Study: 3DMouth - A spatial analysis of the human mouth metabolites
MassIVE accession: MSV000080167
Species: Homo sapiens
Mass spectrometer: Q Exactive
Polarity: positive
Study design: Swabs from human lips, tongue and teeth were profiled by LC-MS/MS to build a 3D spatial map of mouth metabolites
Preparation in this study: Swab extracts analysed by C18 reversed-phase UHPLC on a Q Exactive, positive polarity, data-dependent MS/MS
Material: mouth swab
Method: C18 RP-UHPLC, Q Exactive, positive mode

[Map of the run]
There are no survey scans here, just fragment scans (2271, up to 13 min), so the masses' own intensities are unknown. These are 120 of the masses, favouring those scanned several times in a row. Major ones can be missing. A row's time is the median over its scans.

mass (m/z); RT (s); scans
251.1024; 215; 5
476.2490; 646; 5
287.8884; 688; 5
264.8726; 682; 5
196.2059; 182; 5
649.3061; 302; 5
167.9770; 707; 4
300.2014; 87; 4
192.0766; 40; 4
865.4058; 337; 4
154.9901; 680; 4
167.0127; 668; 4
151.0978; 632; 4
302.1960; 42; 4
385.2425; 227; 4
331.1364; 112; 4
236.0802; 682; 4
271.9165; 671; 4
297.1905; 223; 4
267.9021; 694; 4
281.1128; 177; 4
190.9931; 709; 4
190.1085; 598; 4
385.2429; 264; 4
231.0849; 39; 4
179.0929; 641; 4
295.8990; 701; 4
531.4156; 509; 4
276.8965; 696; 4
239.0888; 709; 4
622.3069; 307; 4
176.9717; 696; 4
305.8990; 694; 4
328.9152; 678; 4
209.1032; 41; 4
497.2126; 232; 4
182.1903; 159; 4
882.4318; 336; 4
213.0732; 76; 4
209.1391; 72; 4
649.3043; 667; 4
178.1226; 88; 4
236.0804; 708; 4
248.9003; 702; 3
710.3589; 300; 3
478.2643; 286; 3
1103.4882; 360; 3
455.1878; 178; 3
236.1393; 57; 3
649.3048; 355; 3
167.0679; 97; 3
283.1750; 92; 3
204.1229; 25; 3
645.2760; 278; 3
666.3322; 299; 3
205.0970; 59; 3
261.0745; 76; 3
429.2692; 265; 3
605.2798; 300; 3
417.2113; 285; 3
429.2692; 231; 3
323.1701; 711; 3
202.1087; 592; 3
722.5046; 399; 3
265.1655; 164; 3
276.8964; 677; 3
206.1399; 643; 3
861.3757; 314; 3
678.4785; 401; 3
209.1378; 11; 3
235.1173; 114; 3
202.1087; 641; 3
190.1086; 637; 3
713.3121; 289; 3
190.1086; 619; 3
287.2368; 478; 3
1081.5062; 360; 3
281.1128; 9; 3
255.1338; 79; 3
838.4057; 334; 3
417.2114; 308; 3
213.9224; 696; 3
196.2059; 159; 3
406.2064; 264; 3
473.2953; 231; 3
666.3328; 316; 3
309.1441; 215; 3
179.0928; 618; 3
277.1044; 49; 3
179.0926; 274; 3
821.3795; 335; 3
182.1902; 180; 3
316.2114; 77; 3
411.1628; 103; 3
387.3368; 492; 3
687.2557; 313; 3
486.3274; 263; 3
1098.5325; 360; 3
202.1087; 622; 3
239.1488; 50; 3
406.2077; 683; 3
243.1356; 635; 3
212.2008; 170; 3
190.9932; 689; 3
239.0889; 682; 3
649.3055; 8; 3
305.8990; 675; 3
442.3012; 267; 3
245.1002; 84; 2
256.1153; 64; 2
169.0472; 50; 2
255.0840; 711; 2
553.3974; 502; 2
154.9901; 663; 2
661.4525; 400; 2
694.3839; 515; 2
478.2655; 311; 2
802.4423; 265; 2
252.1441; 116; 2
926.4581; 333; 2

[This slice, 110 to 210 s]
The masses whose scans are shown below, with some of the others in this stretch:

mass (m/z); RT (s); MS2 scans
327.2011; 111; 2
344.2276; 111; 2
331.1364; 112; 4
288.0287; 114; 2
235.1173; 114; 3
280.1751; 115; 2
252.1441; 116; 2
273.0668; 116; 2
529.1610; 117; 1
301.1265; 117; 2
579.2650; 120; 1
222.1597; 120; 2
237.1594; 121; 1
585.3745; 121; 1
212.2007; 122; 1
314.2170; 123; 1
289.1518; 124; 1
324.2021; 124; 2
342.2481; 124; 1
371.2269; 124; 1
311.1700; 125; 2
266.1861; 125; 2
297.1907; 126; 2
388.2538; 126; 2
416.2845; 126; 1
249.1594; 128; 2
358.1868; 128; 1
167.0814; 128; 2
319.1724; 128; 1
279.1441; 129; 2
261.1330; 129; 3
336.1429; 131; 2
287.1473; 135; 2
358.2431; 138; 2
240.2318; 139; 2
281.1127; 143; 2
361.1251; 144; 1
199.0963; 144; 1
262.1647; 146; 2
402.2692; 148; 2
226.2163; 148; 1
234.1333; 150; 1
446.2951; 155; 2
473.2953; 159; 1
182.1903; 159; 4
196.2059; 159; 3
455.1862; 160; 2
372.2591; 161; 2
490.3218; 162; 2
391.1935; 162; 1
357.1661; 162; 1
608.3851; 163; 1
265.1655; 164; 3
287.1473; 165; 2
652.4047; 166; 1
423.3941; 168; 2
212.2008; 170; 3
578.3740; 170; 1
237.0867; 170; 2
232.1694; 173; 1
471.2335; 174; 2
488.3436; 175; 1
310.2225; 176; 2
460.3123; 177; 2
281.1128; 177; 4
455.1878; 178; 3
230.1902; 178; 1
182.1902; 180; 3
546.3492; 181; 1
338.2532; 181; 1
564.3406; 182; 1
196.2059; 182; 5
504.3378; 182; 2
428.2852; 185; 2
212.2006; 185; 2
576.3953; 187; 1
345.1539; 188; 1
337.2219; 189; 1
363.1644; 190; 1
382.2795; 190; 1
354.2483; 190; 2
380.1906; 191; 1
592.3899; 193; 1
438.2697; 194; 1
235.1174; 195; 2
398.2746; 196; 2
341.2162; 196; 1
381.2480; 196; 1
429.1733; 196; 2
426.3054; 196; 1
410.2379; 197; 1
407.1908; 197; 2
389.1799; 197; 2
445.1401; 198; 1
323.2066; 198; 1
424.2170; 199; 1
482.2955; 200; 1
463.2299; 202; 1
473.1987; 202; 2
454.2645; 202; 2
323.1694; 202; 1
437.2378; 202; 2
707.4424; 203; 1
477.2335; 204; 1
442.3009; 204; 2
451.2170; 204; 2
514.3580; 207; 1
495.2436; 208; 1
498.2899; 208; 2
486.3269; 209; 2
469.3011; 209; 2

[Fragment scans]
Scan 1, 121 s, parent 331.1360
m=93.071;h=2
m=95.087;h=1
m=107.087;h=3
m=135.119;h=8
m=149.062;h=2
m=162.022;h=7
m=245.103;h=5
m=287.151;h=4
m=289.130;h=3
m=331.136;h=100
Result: Best ion formula, uncertain: C13H24NaO8+. This ion alone may not settle the call.

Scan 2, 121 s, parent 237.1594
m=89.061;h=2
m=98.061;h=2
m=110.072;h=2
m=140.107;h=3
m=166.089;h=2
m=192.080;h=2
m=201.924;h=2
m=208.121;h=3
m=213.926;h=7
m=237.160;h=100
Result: Best ion formula, uncertain: C13H21N2O2+. A better scan would help confirm this.

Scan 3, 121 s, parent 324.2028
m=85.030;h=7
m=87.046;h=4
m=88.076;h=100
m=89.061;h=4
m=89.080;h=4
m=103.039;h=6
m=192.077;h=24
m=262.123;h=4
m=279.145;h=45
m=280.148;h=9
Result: Best ion formula, uncertain: C14H30NO7+. A better scan would help confirm this.
Annotated peaks: 103.039 C4H7O3+ | 279.145 C12H23O7+ (C2H7N lost)

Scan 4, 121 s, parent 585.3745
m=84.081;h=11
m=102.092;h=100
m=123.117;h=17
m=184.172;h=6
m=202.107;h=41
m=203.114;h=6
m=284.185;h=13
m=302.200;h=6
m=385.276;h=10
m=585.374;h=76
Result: Best ion formula, uncertain: C30H53N2O9+.
Annotated peaks: 84.081 C5H10N+ | 102.092 C5H12NO+ | 123.117 C9H15+ | 202.107 C9H16NO4+ | 284.185 C15H26NO4+ | 585.374 C30H53N2O9+ (precursor)
Candidates for C30H52N2O9 [M+H]+, with the chance of each: CC1(C)CC(OC(=O)CCC(=O)OC2CC(C)(C)N(CCOC(=O)CCC(=O)O)C(C)(C)C2)CC(C)(C)N1CCO (in silico): 10% | none of these: 90%

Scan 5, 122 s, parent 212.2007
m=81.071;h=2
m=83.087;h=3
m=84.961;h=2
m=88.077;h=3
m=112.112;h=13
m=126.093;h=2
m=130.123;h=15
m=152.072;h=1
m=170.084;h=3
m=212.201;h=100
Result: Best ion formula, uncertain: C13H26NO+. The call may need more than this one scan.
Annotated peaks: 112.112 C7H14N+ | 130.123 C7H16NO+ (C6H10 lost) | 212.201 C13H26NO+ (precursor)

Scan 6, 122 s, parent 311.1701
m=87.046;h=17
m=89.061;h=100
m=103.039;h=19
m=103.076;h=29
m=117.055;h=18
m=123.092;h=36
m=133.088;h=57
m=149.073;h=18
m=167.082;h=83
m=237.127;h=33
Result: The ion is C13H27O8+. A better scan would help confirm this. Some main peaks are unassigned, so the spectrum may be mixed.

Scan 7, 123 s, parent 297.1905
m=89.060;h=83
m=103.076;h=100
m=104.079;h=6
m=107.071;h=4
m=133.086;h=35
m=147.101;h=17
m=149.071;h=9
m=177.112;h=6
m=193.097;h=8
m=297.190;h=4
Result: [M+H]+ of C13H28O7; a weak lead is hexaethylene glycol monomethyl ether, COCCOCCOCCOCCOCCOCCO or something close to it. Class: Organooxygen compounds.
Annotated peaks: 89.060 C4H9O2+ | 103.076 C5H11O2+ | 107.071 C4H11O3+ | 147.101 C7H15O3+ | 177.112 C8H17O4+ | 297.190 C13H29O7+ (precursor)
Candidates for C13H28O7 [M+H]+, with the chance of each: hexaethylene glycol monomethyl ether, COCCOCCOCCOCCOCCOCCO: 45% | none of these: 55%

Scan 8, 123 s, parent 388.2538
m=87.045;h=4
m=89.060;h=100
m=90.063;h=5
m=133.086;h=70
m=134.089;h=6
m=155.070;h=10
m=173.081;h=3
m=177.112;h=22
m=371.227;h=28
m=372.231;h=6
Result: [M+NH4]+ of C16H34O9, probably Octaethylene glycol, OCCOCCOCCOCCOCCOCCOCCOCCO.
Annotated peaks: 87.045 C4H7O2+ | 89.060 C4H9O2+ (*CCOCCO) | 177.112 C8H17O4+ (*CCOCCOCCOCCO) | 371.227 C16H35O9+ (NH3 lost)
Candidates for C16H34O9 [M+NH4]+, with the chance of each: Octaethylene glycol, OCCOCCOCCOCCOCCOCCOCCOCCO: 90% | none of these: 10%

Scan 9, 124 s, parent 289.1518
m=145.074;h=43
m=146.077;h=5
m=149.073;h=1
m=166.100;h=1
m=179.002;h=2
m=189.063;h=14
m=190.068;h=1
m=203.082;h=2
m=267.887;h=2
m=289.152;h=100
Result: Best ion formula, uncertain: C14H22N2NaO3+.
Annotated peaks: 145.074 C7H10N2Na+ | 189.063 C8H10N2NaO2+ | 289.152 C14H22N2NaO3+ (precursor)

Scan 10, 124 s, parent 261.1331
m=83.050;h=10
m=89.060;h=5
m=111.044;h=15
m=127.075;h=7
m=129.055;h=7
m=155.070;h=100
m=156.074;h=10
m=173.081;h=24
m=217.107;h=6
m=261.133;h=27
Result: Reads as magnesium adduct ion (MgC12H19N3O2+).

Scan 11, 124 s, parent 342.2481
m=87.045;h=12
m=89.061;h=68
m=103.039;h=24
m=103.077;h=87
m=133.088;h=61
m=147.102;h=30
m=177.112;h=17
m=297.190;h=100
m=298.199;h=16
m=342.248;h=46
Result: Best ion formula, uncertain: C15H36NO7+. A better scan would help confirm this.

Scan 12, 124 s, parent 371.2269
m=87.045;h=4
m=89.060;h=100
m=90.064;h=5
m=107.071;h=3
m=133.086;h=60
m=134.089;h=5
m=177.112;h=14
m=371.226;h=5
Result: Comes out with scan 8, and together they fit one molecule, C16H34O9, as [M+NH4]+ there and [M+H]+ here. That would make the ion C16H35O9+.
Annotated peaks: 87.045 C4H7O2+ | 89.060 C4H9O2+ | 177.112 C8H17O4+ | 371.226 C16H35O9+ (precursor)

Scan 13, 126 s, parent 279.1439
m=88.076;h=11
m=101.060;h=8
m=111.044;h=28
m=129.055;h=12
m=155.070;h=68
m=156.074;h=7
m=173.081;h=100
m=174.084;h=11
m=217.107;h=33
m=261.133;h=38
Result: [M+H]+ of C12H22O7; a weak lead is O=C(CCCCC(=O)OCCOCCO)OCCO or something close to it. Class: Fatty Acyls.
Annotated peaks: 101.060 C5H9O2+ | 111.044 C6H7O2+ | 129.055 C6H9O3+ | 173.081 C8H13O4+ | 217.107 C10H17O5+ (C2H6O2 lost) | 261.133 C12H21O6+ (H2O lost)
Candidates for C12H22O7 [M+H]+, with the chance of each: O=C(CCCCC(=O)OCCOCCO)OCCO: 27% | 6-[2-[2-(2-hydroxyethoxy)ethoxy]ethoxy]-6-oxohexanoic acid, O=C(O)CCCCC(=O)OCCOCCOCCO: 3% | none of these: 70%

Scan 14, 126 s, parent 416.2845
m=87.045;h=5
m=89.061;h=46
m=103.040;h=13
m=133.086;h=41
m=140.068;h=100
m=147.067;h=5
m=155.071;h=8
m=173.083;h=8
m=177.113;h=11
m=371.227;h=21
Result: Best ion formula, uncertain: C18H42NO9+. A better scan would help confirm this.

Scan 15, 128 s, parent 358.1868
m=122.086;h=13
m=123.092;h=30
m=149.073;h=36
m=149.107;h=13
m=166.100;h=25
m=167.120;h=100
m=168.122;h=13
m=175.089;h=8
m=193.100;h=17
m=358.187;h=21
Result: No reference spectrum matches. Formula: undetermined. Low-mass fragments fit 149.107 C9H13N2+, 123.092 C7H11N2+.

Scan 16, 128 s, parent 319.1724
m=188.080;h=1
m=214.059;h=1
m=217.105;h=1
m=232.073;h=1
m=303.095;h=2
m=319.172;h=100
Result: Elutes with scan 7, and together they fit one molecule, C13H28O7, as [M+H]+ there and [M+Na]+ here. The ion is then C13H28NaO7+.

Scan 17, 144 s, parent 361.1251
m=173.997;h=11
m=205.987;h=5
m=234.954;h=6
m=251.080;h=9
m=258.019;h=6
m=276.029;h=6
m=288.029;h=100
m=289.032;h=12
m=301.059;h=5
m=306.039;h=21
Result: Best ion formula, uncertain: C14H26KO8+. This ion alone may not settle the call. Some main peaks are unassigned, so the spectrum may be mixed.

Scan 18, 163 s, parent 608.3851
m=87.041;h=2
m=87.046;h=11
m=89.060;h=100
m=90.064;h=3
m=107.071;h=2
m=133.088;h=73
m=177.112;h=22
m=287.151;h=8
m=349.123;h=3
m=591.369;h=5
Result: [M+NH4]+ of C26H54O14; best candidate, uncertain: HO-PEG13-OH, OCCOCCOCCOCCOCCOCCOCCOCCOCCOCCOCCOCCOCCO. This ion alone may not settle the call.
Annotated peaks: 89.060 C4H9O2+ | 177.112 C8H17O4+ | 287.151 C14H23O6+

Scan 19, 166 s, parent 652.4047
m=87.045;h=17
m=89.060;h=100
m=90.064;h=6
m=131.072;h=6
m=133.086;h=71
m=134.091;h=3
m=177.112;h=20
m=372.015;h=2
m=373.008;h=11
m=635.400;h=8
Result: Best ion formula, uncertain: C35H58NO10+. The call may need more than this one scan.
Annotated peaks: 87.045 C4H7O2+ | 131.072 C6H11O3+

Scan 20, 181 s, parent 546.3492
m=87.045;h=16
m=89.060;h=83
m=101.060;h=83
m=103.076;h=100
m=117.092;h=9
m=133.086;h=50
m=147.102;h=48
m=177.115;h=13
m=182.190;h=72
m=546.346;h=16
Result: The ion is C24H52NO12+.
Annotated peaks: 89.060 C4H9O2+ | 101.060 C5H9O2+ | 103.076 C5H11O2+ | 117.092 C6H13O2+ | 147.102 C7H15O3+ | 177.115 C11H15NO+• | 182.190 C12H24N+ | 546.346 C24H52NO12+ (precursor)

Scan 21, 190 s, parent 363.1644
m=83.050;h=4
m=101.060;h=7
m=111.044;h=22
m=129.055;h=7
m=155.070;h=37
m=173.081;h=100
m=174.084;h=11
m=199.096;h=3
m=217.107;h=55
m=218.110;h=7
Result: [M+H]+ of C16H26O9; best candidate, uncertain: O=C(O)CCCCC(=O)OCCOCCOC(=O)CCCCC(=O)O.
Annotated peaks: 101.060 C5H9O2+ | 111.044 C6H7O2+ | 129.055 C6H9O3+ | 173.081 C8H13O4+ | 217.107 C10H17O5+
Candidates for C16H26O9 [M+H]+, with the chance of each: O=C(O)CCCCC(=O)OCCOCCOC(=O)CCCCC(=O)O: 57% | none of these: 43%

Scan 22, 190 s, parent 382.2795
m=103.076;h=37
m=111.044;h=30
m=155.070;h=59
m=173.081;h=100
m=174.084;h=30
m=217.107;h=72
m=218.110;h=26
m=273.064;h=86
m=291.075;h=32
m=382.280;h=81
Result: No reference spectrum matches. Formula: undetermined.

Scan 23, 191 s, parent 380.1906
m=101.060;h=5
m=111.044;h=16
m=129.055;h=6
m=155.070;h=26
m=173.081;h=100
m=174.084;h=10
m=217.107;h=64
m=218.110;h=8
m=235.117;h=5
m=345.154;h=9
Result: Appears at about the same time as scan 21, and the two masses fit one molecule, C16H26O9, as [M+H]+ there and [M+NH4]+ here. [M+NH4]+ of C16H26O9, probably O=C(O)CCCCC(=O)OCCOCCOC(=O)CCCCC(=O)O. Class: Carboxylic acids and derivatives.
Annotated peaks: 101.060 C5H9O2+ (*CCCCC(=O)O) | 111.044 C6H7O2+ | 129.055 C6H9O3+ (*C(=O)CCCCC(=O)O) | 173.081 C8H13O4+ (*CCOC(=O)CCCCC(=O)O) | 217.107 C10H17O5+ (*CCOCCOC(=O)CCCCC(=O)O) | 235.117 C10H19O6+ (*OCCOCCOC(=O)CCCCC(=O)O) | 345.154 C16H25O8+ (H2O + NH3 lost)
Candidates for C16H26O9 [M+NH4]+, with the chance of each: O=C(O)CCCCC(=O)OCCOCCOC(=O)CCCCC(=O)O: 78% | none of these: 22%

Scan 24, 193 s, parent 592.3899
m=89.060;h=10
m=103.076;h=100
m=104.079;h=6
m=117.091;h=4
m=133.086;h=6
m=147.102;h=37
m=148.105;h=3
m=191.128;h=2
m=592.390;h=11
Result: [M+NH4]+ of C26H54O13; best candidate, uncertain: COCCOCCOCCOCCOCCOCCOCCOCCOCCOCCOCCOCCOC. Class: Organooxygen compounds.
Annotated peaks: 89.060 C4H9O2+ | 103.076 C5H11O2+ | 147.102 C7H15O3+ | 592.390 C26H58NO13+ (precursor)
Candidates for C26H54O13 [M+NH4]+, with the chance of each: COCCOCCOCCOCCOCCOCCOCCOCCOCCOCCOCCOCCOC: 58% | none of these: 42%

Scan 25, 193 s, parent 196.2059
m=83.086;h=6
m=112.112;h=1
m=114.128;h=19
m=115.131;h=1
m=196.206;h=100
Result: [M+H]+ of C13H25N, probably N,N-Dicyclohexylmethylamine, CN(C1CCCCC1)C1CCCCC1. Class: Organonitrogen compounds.
Annotated peaks: 83.086 C6H11+ (*C1CCCCC1) | 114.128 C7H16N+ (*N(C)C1CCCCC1) | 196.206 C13H26N+ (precursor)
Candidates for C13H25N [M+H]+, with the chance of each: N,N-Dicyclohexylmethylamine, CN(C1CCCCC1)C1CCCCC1: 88% | N-hept-6-enylcyclohexanamine, C=CCCCCCNC1CCCCC1: 5% | none of these: 7%

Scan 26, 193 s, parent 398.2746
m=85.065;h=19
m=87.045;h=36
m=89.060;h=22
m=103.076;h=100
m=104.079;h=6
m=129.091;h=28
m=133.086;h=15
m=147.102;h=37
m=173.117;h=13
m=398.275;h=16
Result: [M+NH4]+ of C18H36O8; best candidate, uncertain: C=CCOCCOCCOCCOCCOCCOCCOCCOC.
Annotated peaks: 85.065 C5H9O+ | 87.045 C4H7O2+ | 89.060 C4H9O2+ | 103.076 C5H11O2+ | 129.091 C7H13O2+ | 147.102 C7H15O3+ | 173.117 C9H17O3+ | 398.275 C18H40NO8+ (precursor)
Candidates for C18H36O8 [M+NH4]+, with the chance of each: C=CCOCCOCCOCCOCCOCCOCCOCCOC: 69% | none of these: 31%

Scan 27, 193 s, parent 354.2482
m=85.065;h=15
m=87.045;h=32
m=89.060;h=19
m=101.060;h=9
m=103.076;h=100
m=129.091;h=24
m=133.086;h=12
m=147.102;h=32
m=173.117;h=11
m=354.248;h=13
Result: C16H36NO7+; most likely C16H32O7 as [M+NH4]+. No structure assigned. A better scan would help confirm this.
Annotated peaks: 85.065 C5H9O+ | 87.045 C4H7O2+ | 89.060 C4H9O2+ | 101.060 C5H9O2+ | 103.076 C5H11O2+ | 129.091 C7H13O2+ | 147.102 C7H15O3+ | 173.117 C9H17O3+ | 354.248 C16H36NO7+ (precursor)

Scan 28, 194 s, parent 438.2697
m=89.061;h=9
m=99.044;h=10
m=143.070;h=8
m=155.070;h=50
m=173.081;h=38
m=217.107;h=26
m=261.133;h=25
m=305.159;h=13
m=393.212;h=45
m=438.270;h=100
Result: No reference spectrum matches. Ranked ion formulas (unconfirmed): C20H40NO9+ 0.55. Assuming C20H40NO9+: fragments: 393.212 C18H33O9+, 305.159 C14H25O7+, 261.133 C12H21O6+, 217.107 C10H17O5+, 173.081 C8H13O4+, 143.070 C7H11O3+, 99.044 C5H7O2+. Neutral losses: C2H7N to 393.212.

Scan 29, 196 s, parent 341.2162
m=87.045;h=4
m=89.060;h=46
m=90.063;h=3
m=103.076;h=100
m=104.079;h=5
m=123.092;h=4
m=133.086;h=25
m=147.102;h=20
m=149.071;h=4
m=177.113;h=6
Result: [M+H]+ of C15H32O8; a weak lead is COCCOCCOCCOCCOCCOCCOCCO or something close to it.
Annotated peaks: 89.060 C4H9O2+ | 103.076 C5H11O2+ | 147.102 C7H15O3+ | 177.113 C8H17O4+
Candidates for C15H32O8 [M+H]+, with the chance of each: COCCOCCOCCOCCOCCOCCOCCO: 50% | none of these: 50%

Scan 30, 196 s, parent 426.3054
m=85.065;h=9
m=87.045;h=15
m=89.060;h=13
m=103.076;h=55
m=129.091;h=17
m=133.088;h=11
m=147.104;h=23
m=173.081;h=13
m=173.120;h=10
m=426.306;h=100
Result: Best ion formula, uncertain: C20H44NO8+. This ion alone may not settle the call.
Annotated peaks: 85.065 C5H9O+ | 87.045 C4H7O2+ | 89.060 C4H9O2+ | 103.076 C5H11O2+ | 129.091 C7H13O2+ | 173.081 C8H13O4+ | 173.120 C12H15N+• | 426.306 C20H44NO8+ (precursor)

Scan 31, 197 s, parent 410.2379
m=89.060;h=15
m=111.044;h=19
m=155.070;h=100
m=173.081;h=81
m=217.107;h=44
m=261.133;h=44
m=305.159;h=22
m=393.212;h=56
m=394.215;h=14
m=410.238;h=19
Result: C18H36NO9+; most likely C18H32O9 as [M+NH4]+. No structure assigned.
Annotated peaks: 89.060 C4H9O2+ | 111.044 C6H7O2+ | 173.081 C8H13O4+ | 217.107 C10H17O5+ | 261.133 C12H21O6+ | 305.159 C14H25O7+ | 393.212 C18H33O9+ (NH3 lost) | 410.238 C18H36NO9+ (precursor)
Candidates for C18H32O9 [M+NH4]+, with the chance of each: O=C1CCCCC(=O)OCCOCCOCCOCCOCCOCCO1 (in silico): 12% | none of these: 88%

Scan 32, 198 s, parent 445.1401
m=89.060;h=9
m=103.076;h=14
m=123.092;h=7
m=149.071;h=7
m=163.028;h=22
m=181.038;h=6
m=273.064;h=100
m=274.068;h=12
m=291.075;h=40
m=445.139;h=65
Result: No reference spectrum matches. Formula: undetermined. Low-mass fragments fit 123.092 C7H11N2+, 103.076 C5H11O2+, 89.060 C4H9O2+.

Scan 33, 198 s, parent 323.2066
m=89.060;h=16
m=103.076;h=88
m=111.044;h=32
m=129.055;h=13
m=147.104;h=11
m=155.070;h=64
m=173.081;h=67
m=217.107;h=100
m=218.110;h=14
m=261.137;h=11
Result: C15H31O7+; most likely C15H30O7 as [M+H]+. No structure assigned.
Annotated peaks: 89.060 C4H9O2+ | 103.076 C5H11O2+ | 111.044 C6H7O2+ | 129.055 C6H9O3+ | 173.081 C8H13O4+

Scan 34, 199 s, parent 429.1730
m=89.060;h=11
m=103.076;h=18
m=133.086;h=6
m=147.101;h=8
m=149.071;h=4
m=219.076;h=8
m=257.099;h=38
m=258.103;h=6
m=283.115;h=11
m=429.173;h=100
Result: C18H30NaO10+; most likely C18H30O10 as [M+Na]+. No structure assigned. Class: Carboxylic acids and derivatives. A better scan would help confirm this.
Annotated peaks: 89.060 C4H9O2+ | 103.076 C5H11O2+ | 147.101 C7H15O3+ | 257.099 C10H18NaO6+ | 283.115 C12H20NaO6+ | 429.173 C18H30NaO10+ (precursor)
Candidates for C18H30O10 [M+Na]+, with the chance of each: O=C(O)CCCCC(=O)OCCOCCOCCOC(=O)CCCCC(=O)O: 34% | none of these: 66%

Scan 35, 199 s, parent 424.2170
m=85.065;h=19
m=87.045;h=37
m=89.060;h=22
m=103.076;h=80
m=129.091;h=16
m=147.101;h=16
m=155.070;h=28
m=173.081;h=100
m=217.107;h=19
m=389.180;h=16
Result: Elutes with scan 34, and together they fit one molecule, C18H30O10, as [M+Na]+ there and [M+NH4]+ here. That would make the ion C18H34NO10+.
Annotated peaks: 85.065 C5H9O+ | 87.045 C4H7O2+ | 89.060 C4H9O2+ | 103.076 C5H11O2+ | 129.091 C7H13O2+ | 147.101 C7H15O3+ | 173.081 C8H13O4+ | 217.107 C10H17O5+ | 389.180 C18H29O9+ (H2O + NH3 lost)
Candidates for C18H30O10 [M+NH4]+, with the chance of each: O=C(O)CCCCC(=O)OCCOCCOCCOC(=O)CCCCC(=O)O: 25% | O=C(CCCCC(=O)OCCOC(=O)CCCCC(=O)OCCO)OCCO: 4% | none of these: 71%

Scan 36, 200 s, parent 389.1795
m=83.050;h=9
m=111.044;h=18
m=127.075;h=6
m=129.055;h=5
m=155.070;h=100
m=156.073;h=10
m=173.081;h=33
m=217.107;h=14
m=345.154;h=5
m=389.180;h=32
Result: [M+H]+ of C18H28O9; best candidate, uncertain: 1,4,7,14,17-pentaoxacyclotricosane-8,13,18,23-tetrone, O=C1CCCCC(=O)OCCOC(=O)CCCCC(=O)OCCOCCO1.
Annotated peaks: 83.050 C5H7O+ | 111.044 C6H7O2+ | 127.075 C7H11O2+ | 129.055 C6H9O3+ | 173.081 C8H13O4+ | 217.107 C10H17O5+ | 345.154 C16H25O8+ (C2H4O lost) | 389.180 C18H29O9+ (precursor)
Candidates for C18H28O9 [M+H]+, with the chance of each: 1,4,7,14,17-pentaoxacyclotricosane-8,13,18,23-tetrone, O=C1CCCCC(=O)OCCOC(=O)CCCCC(=O)OCCOCCO1: 65% | none of these: 35%

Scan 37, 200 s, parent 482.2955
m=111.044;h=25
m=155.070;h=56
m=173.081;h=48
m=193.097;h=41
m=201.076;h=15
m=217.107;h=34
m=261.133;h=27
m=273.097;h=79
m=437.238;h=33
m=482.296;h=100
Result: Best ion formula, uncertain: C22H44NO10+.
Annotated peaks: 111.044 C6H7O2+ | 173.081 C8H13O4+ | 201.076 C9H13O5+ | 217.107 C10H17O5+ | 261.133 C12H21O6+ | 437.238 C20H37O10+ (C2H7N lost) | 482.296 C22H44NO10+ (precursor)

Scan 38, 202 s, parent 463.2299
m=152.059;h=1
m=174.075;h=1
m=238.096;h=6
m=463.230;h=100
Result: C20H40KO9+; most likely C20H40O9 as [M+K]+. No structure assigned. Class: Organooxygen compounds. This ion alone may not settle the call.

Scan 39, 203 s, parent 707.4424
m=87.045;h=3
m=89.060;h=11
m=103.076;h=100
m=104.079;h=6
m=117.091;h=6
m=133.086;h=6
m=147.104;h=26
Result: Best ion formula, uncertain: C32H67O16+.
Annotated peaks: 89.060 C4H9O2+ | 103.076 C5H11O2+ | 117.091 C6H13O2+
Candidates for C32H66O16 [M+H]+, with the chance of each: COCCOCCOCCOCCOCCOCCOCCOCCOCCOCCOCCOCCOCCOCCOCCOC: 46% | none of these: 54%

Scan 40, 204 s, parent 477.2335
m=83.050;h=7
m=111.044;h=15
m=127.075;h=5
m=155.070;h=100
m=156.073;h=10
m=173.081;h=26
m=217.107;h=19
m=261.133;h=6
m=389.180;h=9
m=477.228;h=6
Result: C22H37O11+; most likely C22H36O11 as [M+H]+. No structure assigned.
Annotated peaks: 83.050 C5H7O+ | 111.044 C6H7O2+ | 127.075 C7H11O2+ | 173.081 C8H13O4+ | 217.107 C10H17O5+ | 261.133 C12H21O6+ | 389.180 C18H29O9+ (C4H8O2 lost)
Candidates for C22H36O11 [M+H]+, with the chance of each: O=C1CCCCC(=O)OCCOCCOC(=O)CCCCC(=O)OCCOCCOCCO1 (in silico): 20% | none of these: 80%

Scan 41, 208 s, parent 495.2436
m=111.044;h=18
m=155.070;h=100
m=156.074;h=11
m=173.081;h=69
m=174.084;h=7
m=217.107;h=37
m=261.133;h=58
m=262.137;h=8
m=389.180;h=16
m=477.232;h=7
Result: Best ion formula, uncertain: C22H39O12+. This ion alone may not settle the call.
Annotated peaks: 111.044 C6H7O2+ | 173.081 C8H13O4+ | 217.107 C10H17O5+ | 261.133 C12H21O6+ | 389.180 C18H29O9+ | 477.232 C22H37O11+ (H2O lost)

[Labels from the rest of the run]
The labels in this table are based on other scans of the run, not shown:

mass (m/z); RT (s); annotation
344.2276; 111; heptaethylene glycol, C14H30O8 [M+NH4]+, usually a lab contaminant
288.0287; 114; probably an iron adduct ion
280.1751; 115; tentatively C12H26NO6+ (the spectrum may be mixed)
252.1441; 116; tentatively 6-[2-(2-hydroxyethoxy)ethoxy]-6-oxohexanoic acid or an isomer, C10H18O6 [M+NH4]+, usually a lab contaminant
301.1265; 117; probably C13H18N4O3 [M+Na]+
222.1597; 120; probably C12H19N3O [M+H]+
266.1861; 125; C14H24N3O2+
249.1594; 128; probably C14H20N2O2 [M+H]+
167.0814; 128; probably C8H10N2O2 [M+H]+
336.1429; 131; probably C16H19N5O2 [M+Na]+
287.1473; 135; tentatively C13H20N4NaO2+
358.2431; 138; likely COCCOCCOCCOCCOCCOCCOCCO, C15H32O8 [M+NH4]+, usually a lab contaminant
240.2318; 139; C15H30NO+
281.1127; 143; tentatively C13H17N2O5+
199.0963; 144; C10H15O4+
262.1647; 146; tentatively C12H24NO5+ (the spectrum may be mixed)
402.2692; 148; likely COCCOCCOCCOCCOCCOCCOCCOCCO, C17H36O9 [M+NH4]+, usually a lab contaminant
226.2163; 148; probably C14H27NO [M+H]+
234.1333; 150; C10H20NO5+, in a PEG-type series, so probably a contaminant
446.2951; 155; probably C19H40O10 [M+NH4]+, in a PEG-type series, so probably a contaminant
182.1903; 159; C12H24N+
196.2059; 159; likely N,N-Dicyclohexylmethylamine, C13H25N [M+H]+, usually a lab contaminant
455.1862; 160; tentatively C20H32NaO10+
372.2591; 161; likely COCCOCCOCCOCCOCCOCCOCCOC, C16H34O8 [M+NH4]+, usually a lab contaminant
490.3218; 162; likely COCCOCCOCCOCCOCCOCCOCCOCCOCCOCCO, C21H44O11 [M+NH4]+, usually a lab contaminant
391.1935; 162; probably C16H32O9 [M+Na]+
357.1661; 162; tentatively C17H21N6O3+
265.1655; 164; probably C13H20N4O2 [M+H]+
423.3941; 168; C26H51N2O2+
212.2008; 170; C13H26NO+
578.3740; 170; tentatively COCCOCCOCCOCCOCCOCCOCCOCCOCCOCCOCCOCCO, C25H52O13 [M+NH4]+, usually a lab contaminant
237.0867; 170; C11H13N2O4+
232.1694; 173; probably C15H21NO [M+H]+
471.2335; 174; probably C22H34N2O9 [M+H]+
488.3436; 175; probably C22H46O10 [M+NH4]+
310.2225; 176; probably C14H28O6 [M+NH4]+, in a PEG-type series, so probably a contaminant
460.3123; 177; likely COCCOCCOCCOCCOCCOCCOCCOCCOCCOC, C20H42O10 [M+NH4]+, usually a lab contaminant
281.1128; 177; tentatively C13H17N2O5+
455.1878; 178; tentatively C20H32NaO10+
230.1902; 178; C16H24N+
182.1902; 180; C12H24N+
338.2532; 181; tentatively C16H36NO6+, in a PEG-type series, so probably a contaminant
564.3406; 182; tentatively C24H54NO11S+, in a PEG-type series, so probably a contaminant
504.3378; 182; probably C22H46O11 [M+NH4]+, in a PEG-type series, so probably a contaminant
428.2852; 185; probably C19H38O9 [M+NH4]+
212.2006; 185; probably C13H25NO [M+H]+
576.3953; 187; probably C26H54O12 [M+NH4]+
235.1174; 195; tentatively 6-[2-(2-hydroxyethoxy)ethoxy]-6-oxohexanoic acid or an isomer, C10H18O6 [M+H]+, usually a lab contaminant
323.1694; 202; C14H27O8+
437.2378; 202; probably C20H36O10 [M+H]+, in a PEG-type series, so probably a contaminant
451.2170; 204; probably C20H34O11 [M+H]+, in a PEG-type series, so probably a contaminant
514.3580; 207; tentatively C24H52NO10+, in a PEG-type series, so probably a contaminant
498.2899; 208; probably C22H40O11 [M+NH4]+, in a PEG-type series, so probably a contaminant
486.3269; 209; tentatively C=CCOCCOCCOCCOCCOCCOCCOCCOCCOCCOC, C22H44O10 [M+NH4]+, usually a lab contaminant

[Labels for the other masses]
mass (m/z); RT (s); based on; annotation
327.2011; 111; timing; probably [M+H]+ of the molecule that gives 344.2276 (heptaethylene glycol), usually a lab contaminant
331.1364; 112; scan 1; tentatively C13H24NaO8+
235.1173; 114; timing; probably [M+H]+ of the molecule that gives 252.1441 (C10H18O6), usually a lab contaminant
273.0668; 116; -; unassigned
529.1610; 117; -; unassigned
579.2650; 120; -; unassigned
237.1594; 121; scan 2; tentatively C13H21N2O2+
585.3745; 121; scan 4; tentatively C30H53N2O9+
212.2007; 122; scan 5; tentatively C13H26NO+
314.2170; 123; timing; probably [M+NH4]+ of the molecule that gives 297.1907 (tentatively hexaethylene glycol monomethyl ether or an isomer), usually a lab contaminant
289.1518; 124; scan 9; tentatively C14H22N2NaO3+
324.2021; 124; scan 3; tentatively C14H30NO7+
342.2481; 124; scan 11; tentatively C15H36NO7+, in a PEG-type series, so probably a contaminant
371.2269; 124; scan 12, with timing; probably [M+H]+ of the molecule that gives 388.2538 (likely Octaethylene glycol), usually a lab contaminant
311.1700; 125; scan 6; probably C13H27O8+ (the spectrum may be mixed)
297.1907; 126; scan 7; tentatively hexaethylene glycol monomethyl ether or an isomer, C13H28O7 [M+H]+, usually a lab contaminant
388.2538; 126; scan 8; likely Octaethylene glycol, C16H34O9 [M+NH4]+, usually a lab contaminant
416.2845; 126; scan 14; tentatively C18H42NO9+
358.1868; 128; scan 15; unassigned
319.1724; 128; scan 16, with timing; probably [M+Na]+ of the molecule that gives 297.1907 (tentatively hexaethylene glycol monomethyl ether or an isomer), usually a lab contaminant
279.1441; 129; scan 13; tentatively O=C(CCCCC(=O)OCCOCCO)OCCO or an isomer, C12H22O7 [M+H]+, usually a lab contaminant
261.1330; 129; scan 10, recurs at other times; probably a magnesium adduct ion (perhaps background, or a peak's tail)
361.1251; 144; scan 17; tentatively C14H26KO8+ (the spectrum may be mixed)
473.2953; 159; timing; probably [M+H]+ of the molecule that gives 490.3218 (likely COCCOCCOCCOCCOCCOCCOCCOCCOCCOCCO), usually a lab contaminant
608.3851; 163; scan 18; tentatively HO-PEG13-OH, C26H54O14 [M+NH4]+, usually a lab contaminant
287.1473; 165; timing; probably [M+Na]+ of the molecule that gives 265.1655 (C13H20N4O2)
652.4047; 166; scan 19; tentatively C35H58NO10+
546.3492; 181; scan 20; C24H52NO12+
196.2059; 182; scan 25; likely N,N-Dicyclohexylmethylamine, C13H25N [M+H]+, usually a lab contaminant
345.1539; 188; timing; probably [M+H-H2O]+ of the molecule that gives 380.1906 (likely O=C(O)CCCCC(=O)OCCOCCOC(=O)CCCCC(=O)O), usually a lab contaminant
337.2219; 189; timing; probably [M+H]+ of the molecule that gives 354.2483 (C16H32O7), in a PEG-type series, so probably a contaminant
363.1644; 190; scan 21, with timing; probably [M+H]+ of the molecule that gives 380.1906 (likely O=C(O)CCCCC(=O)OCCOCCOC(=O)CCCCC(=O)O), usually a lab contaminant
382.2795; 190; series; probably a PEG-type polymer or detergent, in a series 44.026 Da apart in neutral mass
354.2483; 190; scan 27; probably C16H32O7 [M+NH4]+, in a PEG-type series, so probably a contaminant
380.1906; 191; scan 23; likely O=C(O)CCCCC(=O)OCCOCCOC(=O)CCCCC(=O)O, C16H26O9 [M+NH4]+, usually a lab contaminant
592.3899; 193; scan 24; tentatively COCCOCCOCCOCCOCCOCCOCCOCCOCCOCCOCCOCCOC, C26H54O13 [M+NH4]+, usually a lab contaminant
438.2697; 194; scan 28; unassigned
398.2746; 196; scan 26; tentatively C=CCOCCOCCOCCOCCOCCOCCOCCOC, C18H36O8 [M+NH4]+, usually a lab contaminant
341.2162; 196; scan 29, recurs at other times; tentatively COCCOCCOCCOCCOCCOCCOCCO or an isomer, C15H32O8 [M+H]+, usually a lab contaminant (perhaps background, or a peak's tail)
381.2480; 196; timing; probably [M+H]+ of the molecule that gives 398.2746 (tentatively C=CCOCCOCCOCCOCCOCCOCCOCCOC), usually a lab contaminant
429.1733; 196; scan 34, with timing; probably [M+Na]+ of the molecule that gives 424.2170 (C18H30O10)
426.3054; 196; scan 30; tentatively C20H44NO8+, in a PEG-type series, so probably a contaminant
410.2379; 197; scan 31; probably C18H32O9 [M+NH4]+, in a PEG-type series, so probably a contaminant
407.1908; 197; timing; probably [M+H]+ of the molecule that gives 424.2170 (C18H30O10)
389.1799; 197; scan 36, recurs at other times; tentatively 1,4,7,14,17-pentaoxacyclotricosane-8,13,18,23-tetrone, C18H28O9 [M+H]+, usually a lab contaminant (perhaps background, or a peak's tail)
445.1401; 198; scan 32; unassigned
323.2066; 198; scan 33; probably C15H30O7 [M+H]+
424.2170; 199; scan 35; probably C18H30O10 [M+NH4]+
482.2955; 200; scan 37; tentatively C22H44NO10+
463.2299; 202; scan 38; probably C20H40O9 [M+K]+, in a PEG-type series, so probably a contaminant
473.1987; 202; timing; probably [M+Na]+ of the molecule that gives 451.2170 (C20H34O11), in a PEG-type series, so probably a contaminant
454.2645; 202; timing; probably [M+NH4]+ of the molecule that gives 437.2378 (C20H36O10), in a PEG-type series, so probably a contaminant
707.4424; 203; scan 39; tentatively C32H67O16+
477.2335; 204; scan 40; probably C22H36O11 [M+H]+
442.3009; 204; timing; probably [M+NH4]+ of the molecule that gives 463.2299 (C20H40O9), in a PEG-type series, so probably a contaminant
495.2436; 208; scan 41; tentatively C22H39O12+, in a PEG-type series, so probably a contaminant
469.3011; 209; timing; probably [M+H]+ of the molecule that gives 486.3269 (tentatively C=CCOCCOCCOCCOCCOCCOCCOCCOCCOCCOC), usually a lab contaminant

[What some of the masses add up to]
- At 111 s, 2 masses probably come from one molecule, heptaethylene glycol (C14H30O8), usually a lab contaminant: 344.2276 [M+NH4]+ and 327.2011 [M+H]+.
- At 116 s, 2 masses probably come from one molecule, tentatively 6-[2-(2-hydroxyethoxy)ethoxy]-6-oxohexanoic acid or an isomer (C10H18O6), usually a lab contaminant: 252.1441 [M+NH4]+ and 235.1173 [M+H]+.
- At 126 s, 3 masses probably come from one molecule, tentatively hexaethylene glycol monomethyl ether or an isomer (C13H28O7), usually a lab contaminant: 297.1907 [M+H]+, 319.1724 [M+Na]+ and 314.2170 [M+NH4]+.
- At 126 s, 2 masses probably come from one molecule, likely Octaethylene glycol (C16H34O9), usually a lab contaminant: 388.2538 [M+NH4]+ and 371.2269 [M+H]+.
- At 162 s, 2 masses probably come from one molecule, likely COCCOCCOCCOCCOCCOCCOCCOCCOCCOCCO (C21H44O11), usually a lab contaminant: 490.3218 [M+NH4]+ and 473.2953 [M+H]+.
- At 164 s, 2 masses probably come from one molecule, C13H20N4O2: 265.1655 [M+H]+ and 287.1473 [M+Na]+.
- At 190 s, 2 masses probably come from one molecule, C16H32O7, in a PEG-type series, so probably a contaminant: 354.2483 [M+NH4]+ and 337.2219 [M+H]+.
- At 191 s, 3 masses probably come from one molecule, likely O=C(O)CCCCC(=O)OCCOCCOC(=O)CCCCC(=O)O (C16H26O9), usually a lab contaminant: 380.1906 [M+NH4]+, 363.1644 [M+H]+ and 345.1539 [M+H-H2O]+.
- At 196 s, 2 masses probably come from one molecule, tentatively C=CCOCCOCCOCCOCCOCCOCCOCCOC (C18H36O8), usually a lab contaminant: 398.2746 [M+NH4]+ and 381.2480 [M+H]+.
- At 199 s, 3 masses probably come from one molecule, C18H30O10: 424.2170 [M+NH4]+, 407.1908 [M+H]+ and 429.1733 [M+Na]+.
- At 202 s, 2 masses probably come from one molecule, C20H40O9, in a PEG-type series, so probably a contaminant: 463.2299 [M+K]+ and 442.3009 [M+NH4]+.
- At 202 s, 2 masses probably come from one molecule, C20H36O10, in a PEG-type series, so probably a contaminant: 437.2378 [M+H]+ and 454.2645 [M+NH4]+.
- At 204 s, 2 masses probably come from one molecule, C20H34O11, in a PEG-type series, so probably a contaminant: 451.2170 [M+H]+ and 473.1987 [M+Na]+.
- At 209 s, 2 masses probably come from one molecule, tentatively C=CCOCCOCCOCCOCCOCCOCCOCCOCCOCCOC (C22H44O10), usually a lab contaminant: 486.3269 [M+NH4]+ and 469.3011 [M+H]+.